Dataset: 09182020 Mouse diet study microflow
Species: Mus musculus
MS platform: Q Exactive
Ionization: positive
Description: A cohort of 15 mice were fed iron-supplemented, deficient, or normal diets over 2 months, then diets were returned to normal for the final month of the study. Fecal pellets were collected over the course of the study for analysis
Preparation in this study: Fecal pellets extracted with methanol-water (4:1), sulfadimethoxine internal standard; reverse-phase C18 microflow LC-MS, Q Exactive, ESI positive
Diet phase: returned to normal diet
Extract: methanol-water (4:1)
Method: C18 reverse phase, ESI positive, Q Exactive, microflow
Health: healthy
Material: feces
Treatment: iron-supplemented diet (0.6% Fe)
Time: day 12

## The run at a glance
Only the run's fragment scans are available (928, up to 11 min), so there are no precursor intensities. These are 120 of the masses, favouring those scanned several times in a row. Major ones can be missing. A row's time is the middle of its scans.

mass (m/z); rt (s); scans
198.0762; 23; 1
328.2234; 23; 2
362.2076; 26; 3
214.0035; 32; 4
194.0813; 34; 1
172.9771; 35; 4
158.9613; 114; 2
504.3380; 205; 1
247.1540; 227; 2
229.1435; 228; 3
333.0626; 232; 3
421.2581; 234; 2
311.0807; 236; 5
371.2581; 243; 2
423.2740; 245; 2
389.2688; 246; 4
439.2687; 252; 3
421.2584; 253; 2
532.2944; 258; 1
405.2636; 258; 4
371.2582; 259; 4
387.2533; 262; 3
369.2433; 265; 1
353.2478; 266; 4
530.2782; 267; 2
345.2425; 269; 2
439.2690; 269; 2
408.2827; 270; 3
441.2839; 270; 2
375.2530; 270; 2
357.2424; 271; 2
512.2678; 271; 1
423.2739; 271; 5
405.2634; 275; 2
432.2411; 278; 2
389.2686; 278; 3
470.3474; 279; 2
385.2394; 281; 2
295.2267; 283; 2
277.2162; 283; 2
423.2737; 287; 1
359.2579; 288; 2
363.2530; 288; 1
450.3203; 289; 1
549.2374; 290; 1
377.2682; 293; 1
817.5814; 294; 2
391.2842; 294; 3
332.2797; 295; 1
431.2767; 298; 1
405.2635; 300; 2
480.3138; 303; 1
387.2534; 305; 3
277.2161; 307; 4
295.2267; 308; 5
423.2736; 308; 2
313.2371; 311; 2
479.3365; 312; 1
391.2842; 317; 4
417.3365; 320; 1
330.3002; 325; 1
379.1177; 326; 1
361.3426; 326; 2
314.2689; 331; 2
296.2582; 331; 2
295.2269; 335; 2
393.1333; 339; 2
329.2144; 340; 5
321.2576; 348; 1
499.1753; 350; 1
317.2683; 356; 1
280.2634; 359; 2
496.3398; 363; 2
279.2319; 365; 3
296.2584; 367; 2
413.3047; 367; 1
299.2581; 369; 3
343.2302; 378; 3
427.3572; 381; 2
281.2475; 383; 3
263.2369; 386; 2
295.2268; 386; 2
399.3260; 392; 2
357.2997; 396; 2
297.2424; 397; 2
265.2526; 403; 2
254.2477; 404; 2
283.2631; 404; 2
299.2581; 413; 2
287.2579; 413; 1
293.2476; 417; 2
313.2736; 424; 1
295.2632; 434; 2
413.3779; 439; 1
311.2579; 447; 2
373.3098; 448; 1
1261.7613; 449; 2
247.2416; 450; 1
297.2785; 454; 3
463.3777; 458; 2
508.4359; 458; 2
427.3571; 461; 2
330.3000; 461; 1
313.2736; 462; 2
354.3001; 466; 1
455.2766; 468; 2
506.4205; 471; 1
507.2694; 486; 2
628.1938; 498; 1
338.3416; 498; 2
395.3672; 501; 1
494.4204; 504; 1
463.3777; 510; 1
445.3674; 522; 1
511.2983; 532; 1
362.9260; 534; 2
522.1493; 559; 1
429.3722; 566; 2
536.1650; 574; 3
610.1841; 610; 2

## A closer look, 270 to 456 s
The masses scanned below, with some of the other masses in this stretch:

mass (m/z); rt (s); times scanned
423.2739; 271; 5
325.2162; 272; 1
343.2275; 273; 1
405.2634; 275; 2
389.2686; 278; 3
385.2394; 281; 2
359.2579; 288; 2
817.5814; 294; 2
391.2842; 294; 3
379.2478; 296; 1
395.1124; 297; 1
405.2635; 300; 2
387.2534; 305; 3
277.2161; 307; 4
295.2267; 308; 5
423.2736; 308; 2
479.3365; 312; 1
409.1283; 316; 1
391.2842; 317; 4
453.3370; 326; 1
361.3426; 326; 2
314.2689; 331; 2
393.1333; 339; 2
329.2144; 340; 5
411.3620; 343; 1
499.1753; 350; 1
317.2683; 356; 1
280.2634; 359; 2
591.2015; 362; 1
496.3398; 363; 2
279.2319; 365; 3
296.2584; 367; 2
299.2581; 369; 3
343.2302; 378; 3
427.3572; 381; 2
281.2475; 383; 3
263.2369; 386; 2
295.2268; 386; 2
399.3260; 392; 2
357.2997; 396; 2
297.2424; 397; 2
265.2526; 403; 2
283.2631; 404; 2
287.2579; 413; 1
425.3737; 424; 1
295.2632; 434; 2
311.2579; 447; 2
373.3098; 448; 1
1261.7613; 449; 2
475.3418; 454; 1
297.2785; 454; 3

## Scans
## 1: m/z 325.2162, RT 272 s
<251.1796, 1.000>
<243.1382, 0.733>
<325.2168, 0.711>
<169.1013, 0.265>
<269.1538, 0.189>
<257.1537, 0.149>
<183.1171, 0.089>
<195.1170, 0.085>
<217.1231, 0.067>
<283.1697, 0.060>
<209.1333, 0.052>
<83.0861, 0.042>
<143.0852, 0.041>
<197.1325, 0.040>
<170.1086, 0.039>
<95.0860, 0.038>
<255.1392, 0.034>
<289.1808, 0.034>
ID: The ion is C22H29O2+. Confidence 0.97.
Annotated peaks:
83.0861 = C6H11+
143.0852 = C11H11+
169.1013 = C13H13+
183.1171 = C14H15+
195.1170 = C15H15+
197.1325 = C15H17+
209.1333 = C16H17+
217.1231 = C14H17O2+
243.1382 = C16H19O2+
251.1796 = C19H23+
257.1537 = C17H21O2+
269.1538 = C18H21O2+
283.1697 = C19H23O2+
325.2168 = C22H29O2+ precursor

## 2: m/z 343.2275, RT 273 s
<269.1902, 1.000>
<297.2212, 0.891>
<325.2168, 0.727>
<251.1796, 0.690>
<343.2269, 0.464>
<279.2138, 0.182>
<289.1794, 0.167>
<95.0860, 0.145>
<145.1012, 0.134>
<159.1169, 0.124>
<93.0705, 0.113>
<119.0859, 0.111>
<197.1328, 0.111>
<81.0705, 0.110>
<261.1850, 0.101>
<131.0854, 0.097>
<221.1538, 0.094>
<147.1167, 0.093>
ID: The ion is C22H31O3+. Confidence 1.00.
Annotated peaks:
81.0705 = C6H9+
93.0705 = C7H9+
95.0860 = C7H11+
119.0859 = C9H11+
131.0854 = C10H11+
145.1012 = C11H13+
147.1167 = C11H15+
159.1169 = C12H15+
197.1328 = C15H17+
221.1538 = C14H21O2+
251.1796 = C19H23+
261.1850 = C17H25O2+
269.1902 = C19H25O+
297.2212 = C21H29O+
325.2168 = C22H29O2+
343.2269 = C22H31O3+ precursor

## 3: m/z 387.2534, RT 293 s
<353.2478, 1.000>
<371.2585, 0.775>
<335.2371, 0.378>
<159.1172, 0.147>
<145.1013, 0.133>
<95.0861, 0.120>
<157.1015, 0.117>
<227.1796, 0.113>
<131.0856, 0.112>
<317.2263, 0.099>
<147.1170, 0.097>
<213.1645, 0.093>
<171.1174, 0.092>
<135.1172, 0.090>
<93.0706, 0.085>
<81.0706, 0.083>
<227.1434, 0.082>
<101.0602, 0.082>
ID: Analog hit: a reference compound | CC(CCC(=O)OCC#CCO)C1CCC2C3C(O)CC4CC(O)CCC4(C)C3CC(=O)C12C | [M+H]+ | delta -88.0524 | -C4H8O2. Likely C24H34O4, observed as [M+H]+. Treat the relationship as a lead only.
Annotated peaks:
93.0706 = C7H9+
95.0861 = C7H11+
131.0856 = C10H11+
145.1013 = C11H13+
147.1170 = C11H15+
157.1015 = C12H13+
159.1172 = C12H15+
171.1174 = C13H15+
213.1645 = C16H21+
227.1434 = C16H19O+

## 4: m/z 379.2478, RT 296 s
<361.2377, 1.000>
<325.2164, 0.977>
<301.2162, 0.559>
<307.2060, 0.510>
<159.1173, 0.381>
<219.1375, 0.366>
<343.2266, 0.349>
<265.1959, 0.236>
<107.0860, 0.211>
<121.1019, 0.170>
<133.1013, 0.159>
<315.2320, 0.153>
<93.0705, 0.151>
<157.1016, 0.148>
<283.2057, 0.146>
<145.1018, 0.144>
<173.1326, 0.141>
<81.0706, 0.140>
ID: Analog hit: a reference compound | CC(CCC(=O)O)C1CCC2C3C(=O)C(O)C4CC(O)CCC4(C)C3CCC12C | [M+H]+ | delta -28.0313 | -C2H4. Likely C22H34O5, observed as [M+H]+. The link is tentative.
Annotated peaks:
81.0706 = C6H9+
93.0705 = C7H9+
107.0860 = C8H11+
145.1018 = C11H13+
157.1016 = C12H13+
159.1173 = C12H15+
173.1326 = C13H17+
265.1959 = C20H25+
307.2060 = C22H27O+
315.2320 = C21H31O2+
325.2164 = C22H29O2+
343.2266 = C22H31O3+
361.2377 = C22H33O4+

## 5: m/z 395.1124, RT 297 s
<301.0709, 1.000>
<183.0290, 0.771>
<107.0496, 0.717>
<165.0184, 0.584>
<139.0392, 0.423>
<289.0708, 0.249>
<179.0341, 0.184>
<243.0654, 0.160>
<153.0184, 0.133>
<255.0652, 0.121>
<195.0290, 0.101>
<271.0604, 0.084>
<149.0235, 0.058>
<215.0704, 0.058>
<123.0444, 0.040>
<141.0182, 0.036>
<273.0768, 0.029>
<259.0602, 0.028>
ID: The ion is C22H19O7+. Confidence 1.00. Class: Diarylheptanoids.
Annotated peaks:
107.0496 = C7H7O+
123.0444 = C7H7O2+
139.0392 = C7H7O3+
149.0235 = C8H5O3+
153.0184 = C7H5O4+
165.0184 = C8H5O4+
179.0341 = C9H7O4+
183.0290 = C8H7O5+
195.0290 = C9H7O5+
215.0704 = C13H11O3+
243.0654 = C14H11O4+
255.0652 = C15H11O4+
271.0604 = C15H11O5+
289.0708 = C15H13O6+
301.0709 = C16H13O6+

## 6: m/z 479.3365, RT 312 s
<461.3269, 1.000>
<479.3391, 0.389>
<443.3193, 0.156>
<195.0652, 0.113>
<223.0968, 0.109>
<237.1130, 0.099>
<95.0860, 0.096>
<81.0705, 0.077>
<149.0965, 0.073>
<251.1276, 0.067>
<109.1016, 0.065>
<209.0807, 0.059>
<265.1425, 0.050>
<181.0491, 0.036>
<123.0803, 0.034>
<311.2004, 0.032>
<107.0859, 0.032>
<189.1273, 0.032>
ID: The ion is C28H47O6+. Confidence 0.96.
Annotated peaks:
81.0705 = C6H9+
95.0860 = C7H11+
109.1016 = C8H13+
149.0965 = C10H13O+
195.0652 = C10H11O4+
209.0807 = C11H13O4+
223.0968 = C12H15O4+
237.1130 = C13H17O4+
251.1276 = C14H19O4+
461.3269 = C28H45O5+
479.3391 = C28H47O6+ precursor

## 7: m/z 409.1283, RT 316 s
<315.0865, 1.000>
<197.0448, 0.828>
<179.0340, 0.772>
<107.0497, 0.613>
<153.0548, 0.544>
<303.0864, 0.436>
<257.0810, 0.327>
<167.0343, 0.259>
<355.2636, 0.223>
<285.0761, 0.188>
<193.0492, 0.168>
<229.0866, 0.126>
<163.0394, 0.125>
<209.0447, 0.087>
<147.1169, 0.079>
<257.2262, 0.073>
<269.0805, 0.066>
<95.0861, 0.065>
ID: Likely formula C23H20O7 ([M+H]+, ion C23H21O7+). Confidence 0.97. Class: Diarylheptanoids.
Annotated peaks:
95.0861 = C7H11+
107.0497 = C7H7O+
147.1169 = C11H15+
153.0548 = C8H9O3+
163.0394 = C9H7O3+
167.0343 = C8H7O4+
179.0340 = C9H7O4+
193.0492 = C10H9O4+
197.0448 = C9H9O5+
209.0447 = C10H9O5+
229.0866 = C14H13O3+
257.0810 = C15H13O4+
269.0805 = C16H13O4+
285.0761 = C16H13O5+
303.0864 = C16H15O6+
315.0865 = C17H15O6+

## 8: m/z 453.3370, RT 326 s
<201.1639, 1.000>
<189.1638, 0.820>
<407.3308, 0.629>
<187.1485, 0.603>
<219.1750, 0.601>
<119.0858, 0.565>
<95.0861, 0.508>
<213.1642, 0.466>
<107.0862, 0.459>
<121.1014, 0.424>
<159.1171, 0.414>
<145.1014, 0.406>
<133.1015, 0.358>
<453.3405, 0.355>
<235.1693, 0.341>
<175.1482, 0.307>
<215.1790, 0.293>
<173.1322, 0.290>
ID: The ion is C30H45O3+. Confidence 1.00. Class: Prenol lipids.
Annotated peaks:
95.0861 = C7H11+
107.0862 = C8H11+
119.0858 = C9H11+
145.1014 = C11H13+
159.1171 = C12H15+
173.1322 = C13H17+
175.1482 = C13H19+
187.1485 = C14H19+
189.1638 = C14H21+
201.1639 = C15H21+
213.1642 = C16H21+
215.1790 = C16H23+
219.1750 = C15H23O+
235.1693 = C15H23O2+
407.3308 = C29H43O+
453.3405 = C30H45O3+ precursor

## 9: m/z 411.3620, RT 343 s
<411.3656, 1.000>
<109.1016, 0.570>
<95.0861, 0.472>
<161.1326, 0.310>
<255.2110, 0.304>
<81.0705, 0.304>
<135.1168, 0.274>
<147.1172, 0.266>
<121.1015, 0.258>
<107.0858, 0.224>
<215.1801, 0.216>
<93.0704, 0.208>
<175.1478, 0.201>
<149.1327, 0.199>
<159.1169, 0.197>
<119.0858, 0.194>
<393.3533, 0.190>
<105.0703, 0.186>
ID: Level 3: related to the [M+H-H2O]+ ion of 24-oxocholesterol (LMST01010133), CC(C)C(=O)CCC(C)C1CCC2C3CC=C4CC(O)CCC4(C)C3CCC12C, with +C2H4 (+28.0313 Da). That gives C29H47O+. The link is tentative.
Annotated peaks:
81.0705 = C6H9+
93.0704 = C7H9+
95.0861 = C7H11+
105.0703 = C8H9+
107.0858 = C8H11+
109.1016 = C8H13+
119.0858 = C9H11+
147.1172 = C11H15+
149.1327 = C11H17+
159.1169 = C12H15+
161.1326 = C12H17+
175.1478 = C13H19+
215.1801 = C16H23+
255.2110 = C19H27+
393.3533 = C29H45+
411.3656 = C29H47O+ precursor

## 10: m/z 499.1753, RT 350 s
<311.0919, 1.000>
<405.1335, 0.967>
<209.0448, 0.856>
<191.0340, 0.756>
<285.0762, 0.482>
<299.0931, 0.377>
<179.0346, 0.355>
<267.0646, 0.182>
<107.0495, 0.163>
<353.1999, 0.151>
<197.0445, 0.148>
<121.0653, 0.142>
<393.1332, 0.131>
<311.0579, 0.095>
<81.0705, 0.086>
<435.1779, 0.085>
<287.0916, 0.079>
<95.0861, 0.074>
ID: Likely formula C30H26O7 ([M+H]+, ion C30H27O7+). Confidence 0.96. Class: Diarylheptanoids.
Annotated peaks:
81.0705 = C6H9+
95.0861 = C7H11+
107.0495 = C7H7O+
121.0653 = C8H9O+
179.0346 = C9H7O4+
191.0340 = C10H7O4+
197.0445 = C9H9O5+
209.0448 = C10H9O5+
285.0762 = C16H13O5+
287.0916 = C16H15O5+
299.0931 = C17H15O5+
311.0919 = C18H15O5+
393.1332 = C23H21O6+
405.1335 = C24H21O6+
Chance of each structure for C30H26O7 [M+H]+:
COc1c(Cc2ccccc2O)c(O)c(Cc2ccccc2O)c2c1C(=O)CC(c1ccc(O)cc1)O2 (in silico) (7%)
COc1c(Cc2ccccc2O)c(O)c2c(c1Cc1ccccc1O)OC(c1ccc(O)cc1)CC2=O (in silico) (6%)
not listed (87%)

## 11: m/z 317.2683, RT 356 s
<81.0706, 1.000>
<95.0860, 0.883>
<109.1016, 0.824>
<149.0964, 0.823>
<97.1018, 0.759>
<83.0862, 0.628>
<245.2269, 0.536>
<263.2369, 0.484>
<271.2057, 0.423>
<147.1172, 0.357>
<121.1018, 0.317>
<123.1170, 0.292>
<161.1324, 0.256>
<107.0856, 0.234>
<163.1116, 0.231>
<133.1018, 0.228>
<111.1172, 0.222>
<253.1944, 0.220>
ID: Likely formula C18H36O4 ([M+H]+, ion C18H37O4+). Confidence 0.96. Class: Fatty Acyls.
Annotated peaks:
81.0706 = C6H9+
83.0862 = C6H11+
95.0860 = C7H11+
97.1018 = C7H13+
107.0856 = C8H11+
109.1016 = C8H13+
111.1172 = C8H15+
123.1170 = C9H15+
147.1172 = C11H15+
149.0964 = C10H13O+
161.1324 = C12H17+
163.1116 = C11H15O+
245.2269 = C18H29+
263.2369 = C18H31O+
Chance of each structure for C18H36O4 [M+H]+:
9,10-Dihydroxystearic acid, CCCCCCCCC(O)C(O)CCCCCCCC(=O)O (9%)
2,12-dihydroxyoctadecanoic acid, CCCCCCC(O)CCCCCCCCCC(O)C(=O)O (4%)
not listed (87%)

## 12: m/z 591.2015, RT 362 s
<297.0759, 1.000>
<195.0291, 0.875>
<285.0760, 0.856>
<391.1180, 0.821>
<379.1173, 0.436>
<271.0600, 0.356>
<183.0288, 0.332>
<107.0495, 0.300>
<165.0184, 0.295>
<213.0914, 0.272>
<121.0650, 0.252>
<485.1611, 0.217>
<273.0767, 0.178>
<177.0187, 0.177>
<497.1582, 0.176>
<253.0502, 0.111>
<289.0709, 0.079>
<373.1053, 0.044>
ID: Likely formula C36H30O8 ([M+H]+, ion C36H31O8+). Confidence 0.96. Class: Diarylheptanoids.
Annotated peaks:
107.0495 = C7H7O+
121.0650 = C8H9O+
165.0184 = C8H5O4+
177.0187 = C9H5O4+
183.0288 = C8H7O5+
195.0291 = C9H7O5+
213.0914 = C14H13O2+
253.0502 = C15H9O4+
271.0600 = C15H11O5+
273.0767 = C15H13O5+
285.0760 = C16H13O5+
289.0709 = C15H13O6+
297.0759 = C17H13O5+
391.1180 = C23H19O6+
485.1611 = C29H25O7+

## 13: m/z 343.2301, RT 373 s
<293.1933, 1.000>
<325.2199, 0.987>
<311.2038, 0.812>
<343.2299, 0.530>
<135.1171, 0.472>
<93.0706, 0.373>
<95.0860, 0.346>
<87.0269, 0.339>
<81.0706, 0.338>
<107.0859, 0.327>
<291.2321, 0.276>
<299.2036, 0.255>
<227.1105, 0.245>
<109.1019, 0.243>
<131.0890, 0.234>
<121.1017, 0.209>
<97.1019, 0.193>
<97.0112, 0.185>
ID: Ion formula probably C19H35O3S+. Confidence 0.65.
Annotated peaks:
81.0706 = C6H9+
87.0269 = C4H7S+
93.0706 = C7H9+
95.0860 = C7H11+
97.0112 = C5H5S+
97.1019 = C7H13+
107.0859 = C8H11+
109.1019 = C8H13+
131.0890 = C7H15S+
227.1105 = C12H19O2S+
291.2321 = C19H31O2+
293.1933 = C18H29OS+
311.2038 = C18H31O2S+
325.2199 = C19H33O2S+
343.2299 = C19H35O3S+ precursor

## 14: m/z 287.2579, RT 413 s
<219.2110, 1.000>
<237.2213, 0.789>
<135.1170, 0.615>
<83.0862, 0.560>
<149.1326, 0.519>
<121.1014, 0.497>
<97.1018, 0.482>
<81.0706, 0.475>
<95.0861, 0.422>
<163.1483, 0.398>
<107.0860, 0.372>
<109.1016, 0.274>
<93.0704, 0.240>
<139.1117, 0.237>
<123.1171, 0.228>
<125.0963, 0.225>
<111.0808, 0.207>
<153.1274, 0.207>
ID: Likely formula C17H34O3 ([M+H]+, ion C17H35O3+). Confidence 0.99. Class: Fatty Acyls.
Annotated peaks:
81.0706 = C6H9+
83.0862 = C6H11+
93.0704 = C7H9+
95.0861 = C7H11+
97.1018 = C7H13+
107.0860 = C8H11+
109.1016 = C8H13+
111.0808 = C7H11O+
123.1171 = C9H15+
125.0963 = C8H13O+
139.1117 = C9H15O+
149.1326 = C11H17+
153.1274 = C10H17O+
219.2110 = C16H27+
237.2213 = C16H29O+

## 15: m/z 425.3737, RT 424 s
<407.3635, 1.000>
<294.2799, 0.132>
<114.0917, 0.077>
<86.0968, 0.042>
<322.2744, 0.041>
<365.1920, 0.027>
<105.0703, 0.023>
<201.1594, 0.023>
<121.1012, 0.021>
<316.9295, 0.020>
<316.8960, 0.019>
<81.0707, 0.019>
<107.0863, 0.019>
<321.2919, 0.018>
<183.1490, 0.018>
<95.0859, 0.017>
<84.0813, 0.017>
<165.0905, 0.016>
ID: Likely formula C25H48N2O3 ([M+H]+, ion C25H49N2O3+). Confidence 0.81. Class: Carboxylic acids and derivatives.
Annotated peaks:
86.0968 = C5H12N+
114.0917 = C6H12NO+
294.2799 = C19H36NO+
322.2744 = C20H36NO2+
407.3635 = C25H47N2O2+

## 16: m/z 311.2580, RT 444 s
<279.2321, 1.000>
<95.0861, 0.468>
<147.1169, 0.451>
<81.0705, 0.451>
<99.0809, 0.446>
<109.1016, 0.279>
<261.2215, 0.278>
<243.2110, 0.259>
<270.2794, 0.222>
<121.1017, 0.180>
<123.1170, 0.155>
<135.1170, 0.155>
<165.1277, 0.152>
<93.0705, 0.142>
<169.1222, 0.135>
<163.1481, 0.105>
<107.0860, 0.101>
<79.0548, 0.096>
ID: The ion is C19H35O3+. Confidence 1.00. Class: Fatty Acyls.
Annotated peaks:
79.0548 = C6H7+
81.0705 = C6H9+
93.0705 = C7H9+
95.0861 = C7H11+
99.0809 = C6H11O+
107.0860 = C8H11+
109.1016 = C8H13+
123.1170 = C9H15+
147.1169 = C11H15+
163.1481 = C12H19+
165.1277 = C11H17O+
169.1222 = C10H17O2+
243.2110 = C18H27+
261.2215 = C18H29O+
279.2321 = C18H31O2+

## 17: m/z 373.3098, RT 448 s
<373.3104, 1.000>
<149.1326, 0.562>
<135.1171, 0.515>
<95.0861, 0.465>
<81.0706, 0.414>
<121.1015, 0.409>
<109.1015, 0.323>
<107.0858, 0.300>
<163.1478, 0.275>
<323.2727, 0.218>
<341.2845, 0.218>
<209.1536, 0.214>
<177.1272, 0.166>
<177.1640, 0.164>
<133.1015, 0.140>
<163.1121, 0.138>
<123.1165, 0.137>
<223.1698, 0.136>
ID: The ion is C25H41O2+. Confidence 1.00. Class: Steroids and steroid derivatives.
Annotated peaks:
81.0706 = C6H9+
95.0861 = C7H11+
107.0858 = C8H11+
109.1015 = C8H13+
123.1165 = C9H15+
149.1326 = C11H17+
163.1121 = C11H15O+
163.1478 = C12H19+
177.1272 = C12H17O+
177.1640 = C13H21+
209.1536 = C13H21O2+
223.1698 = C14H23O2+
341.2845 = C24H37O+
373.3104 = C25H41O2+ precursor
Chance of each structure:
COC(=O)CCC(C)C1CCC2C3CCC4CC(O)CCC4(C)C3CCC12C as [M+H-H2O]+ (38%)
COC(=O)CCC(C)C1CCC2C3CCC4CCCCC4(C)C3=CCC12C as [M+H]+ (7%)
COC(=O)CCC(C)C1CCC2C3CCC4CCC(O)CC4(C)C3CCC12C as [M+H-H2O]+ (3%)
CC(CCC(=O)OCO)C1CCC2C3CCC4CCCCC4(C)C3CCC12C as [M+H-H2O]+ (3%)
COC(=O)CCC(C)C1CCC2C3CCC4(O)CCCCC4(C)C3CCC12C as [M+H-H2O]+ (3%)
not listed (46%)

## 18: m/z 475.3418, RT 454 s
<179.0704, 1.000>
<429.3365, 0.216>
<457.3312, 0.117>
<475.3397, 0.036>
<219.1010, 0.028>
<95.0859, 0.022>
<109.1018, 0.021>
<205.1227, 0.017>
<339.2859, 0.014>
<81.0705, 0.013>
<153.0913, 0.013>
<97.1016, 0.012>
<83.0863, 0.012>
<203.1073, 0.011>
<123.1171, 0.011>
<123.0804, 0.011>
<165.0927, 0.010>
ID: The ion is C29H47O5+. Confidence 0.99.
Annotated peaks:
179.0704 = C10H11O3+
429.3365 = C28H45O3+
457.3312 = C29H45O4+
475.3397 = C29H47O5+ precursor

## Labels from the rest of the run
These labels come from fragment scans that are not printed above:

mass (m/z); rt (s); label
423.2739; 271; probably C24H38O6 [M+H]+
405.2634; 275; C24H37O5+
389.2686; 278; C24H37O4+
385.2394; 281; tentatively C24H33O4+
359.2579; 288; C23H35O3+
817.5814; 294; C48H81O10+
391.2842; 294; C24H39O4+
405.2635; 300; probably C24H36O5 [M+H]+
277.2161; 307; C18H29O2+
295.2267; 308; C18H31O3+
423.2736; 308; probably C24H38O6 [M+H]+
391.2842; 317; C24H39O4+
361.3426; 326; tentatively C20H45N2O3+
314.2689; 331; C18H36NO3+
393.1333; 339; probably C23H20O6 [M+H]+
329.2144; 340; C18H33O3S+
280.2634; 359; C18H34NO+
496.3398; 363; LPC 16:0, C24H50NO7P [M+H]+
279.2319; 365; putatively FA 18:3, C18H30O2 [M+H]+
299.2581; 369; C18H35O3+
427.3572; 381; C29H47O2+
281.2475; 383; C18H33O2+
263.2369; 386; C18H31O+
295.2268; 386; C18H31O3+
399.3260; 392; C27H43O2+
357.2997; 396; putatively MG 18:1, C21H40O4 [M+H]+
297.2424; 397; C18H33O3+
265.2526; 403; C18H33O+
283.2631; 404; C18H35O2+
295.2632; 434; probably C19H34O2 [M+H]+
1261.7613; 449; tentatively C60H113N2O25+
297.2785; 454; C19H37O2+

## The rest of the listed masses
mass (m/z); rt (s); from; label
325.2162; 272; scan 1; C22H29O2+
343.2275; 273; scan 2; C22H31O3+
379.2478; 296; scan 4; probably C22H34O5 [M+H]+
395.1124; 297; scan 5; C22H19O7+
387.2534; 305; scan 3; probably C24H34O4 [M+H]+
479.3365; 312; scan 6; C28H47O6+
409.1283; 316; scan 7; probably C23H20O7 [M+H]+
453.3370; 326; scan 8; C30H45O3+
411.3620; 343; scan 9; C29H47O+
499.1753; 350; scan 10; probably C30H26O7 [M+H]+
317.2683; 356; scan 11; probably C18H36O4 [M+H]+
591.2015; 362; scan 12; probably C36H30O8 [M+H]+
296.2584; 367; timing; probably [M+NH4]+ of the molecule that gives 279.2319 (putatively FA 18:3)
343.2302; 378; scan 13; tentatively C19H35O3S+
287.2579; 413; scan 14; probably C17H34O3 [M+H]+
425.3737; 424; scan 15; probably C25H48N2O3 [M+H]+
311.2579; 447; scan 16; C19H35O3+
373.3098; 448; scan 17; C25H41O2+
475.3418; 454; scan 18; C29H47O5+

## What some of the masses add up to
- At 365 s, 2 masses probably come from one molecule, putatively FA 18:3 (C18H30O2): 279.2319 [M+H]+ and 296.2584 [M+NH4]+.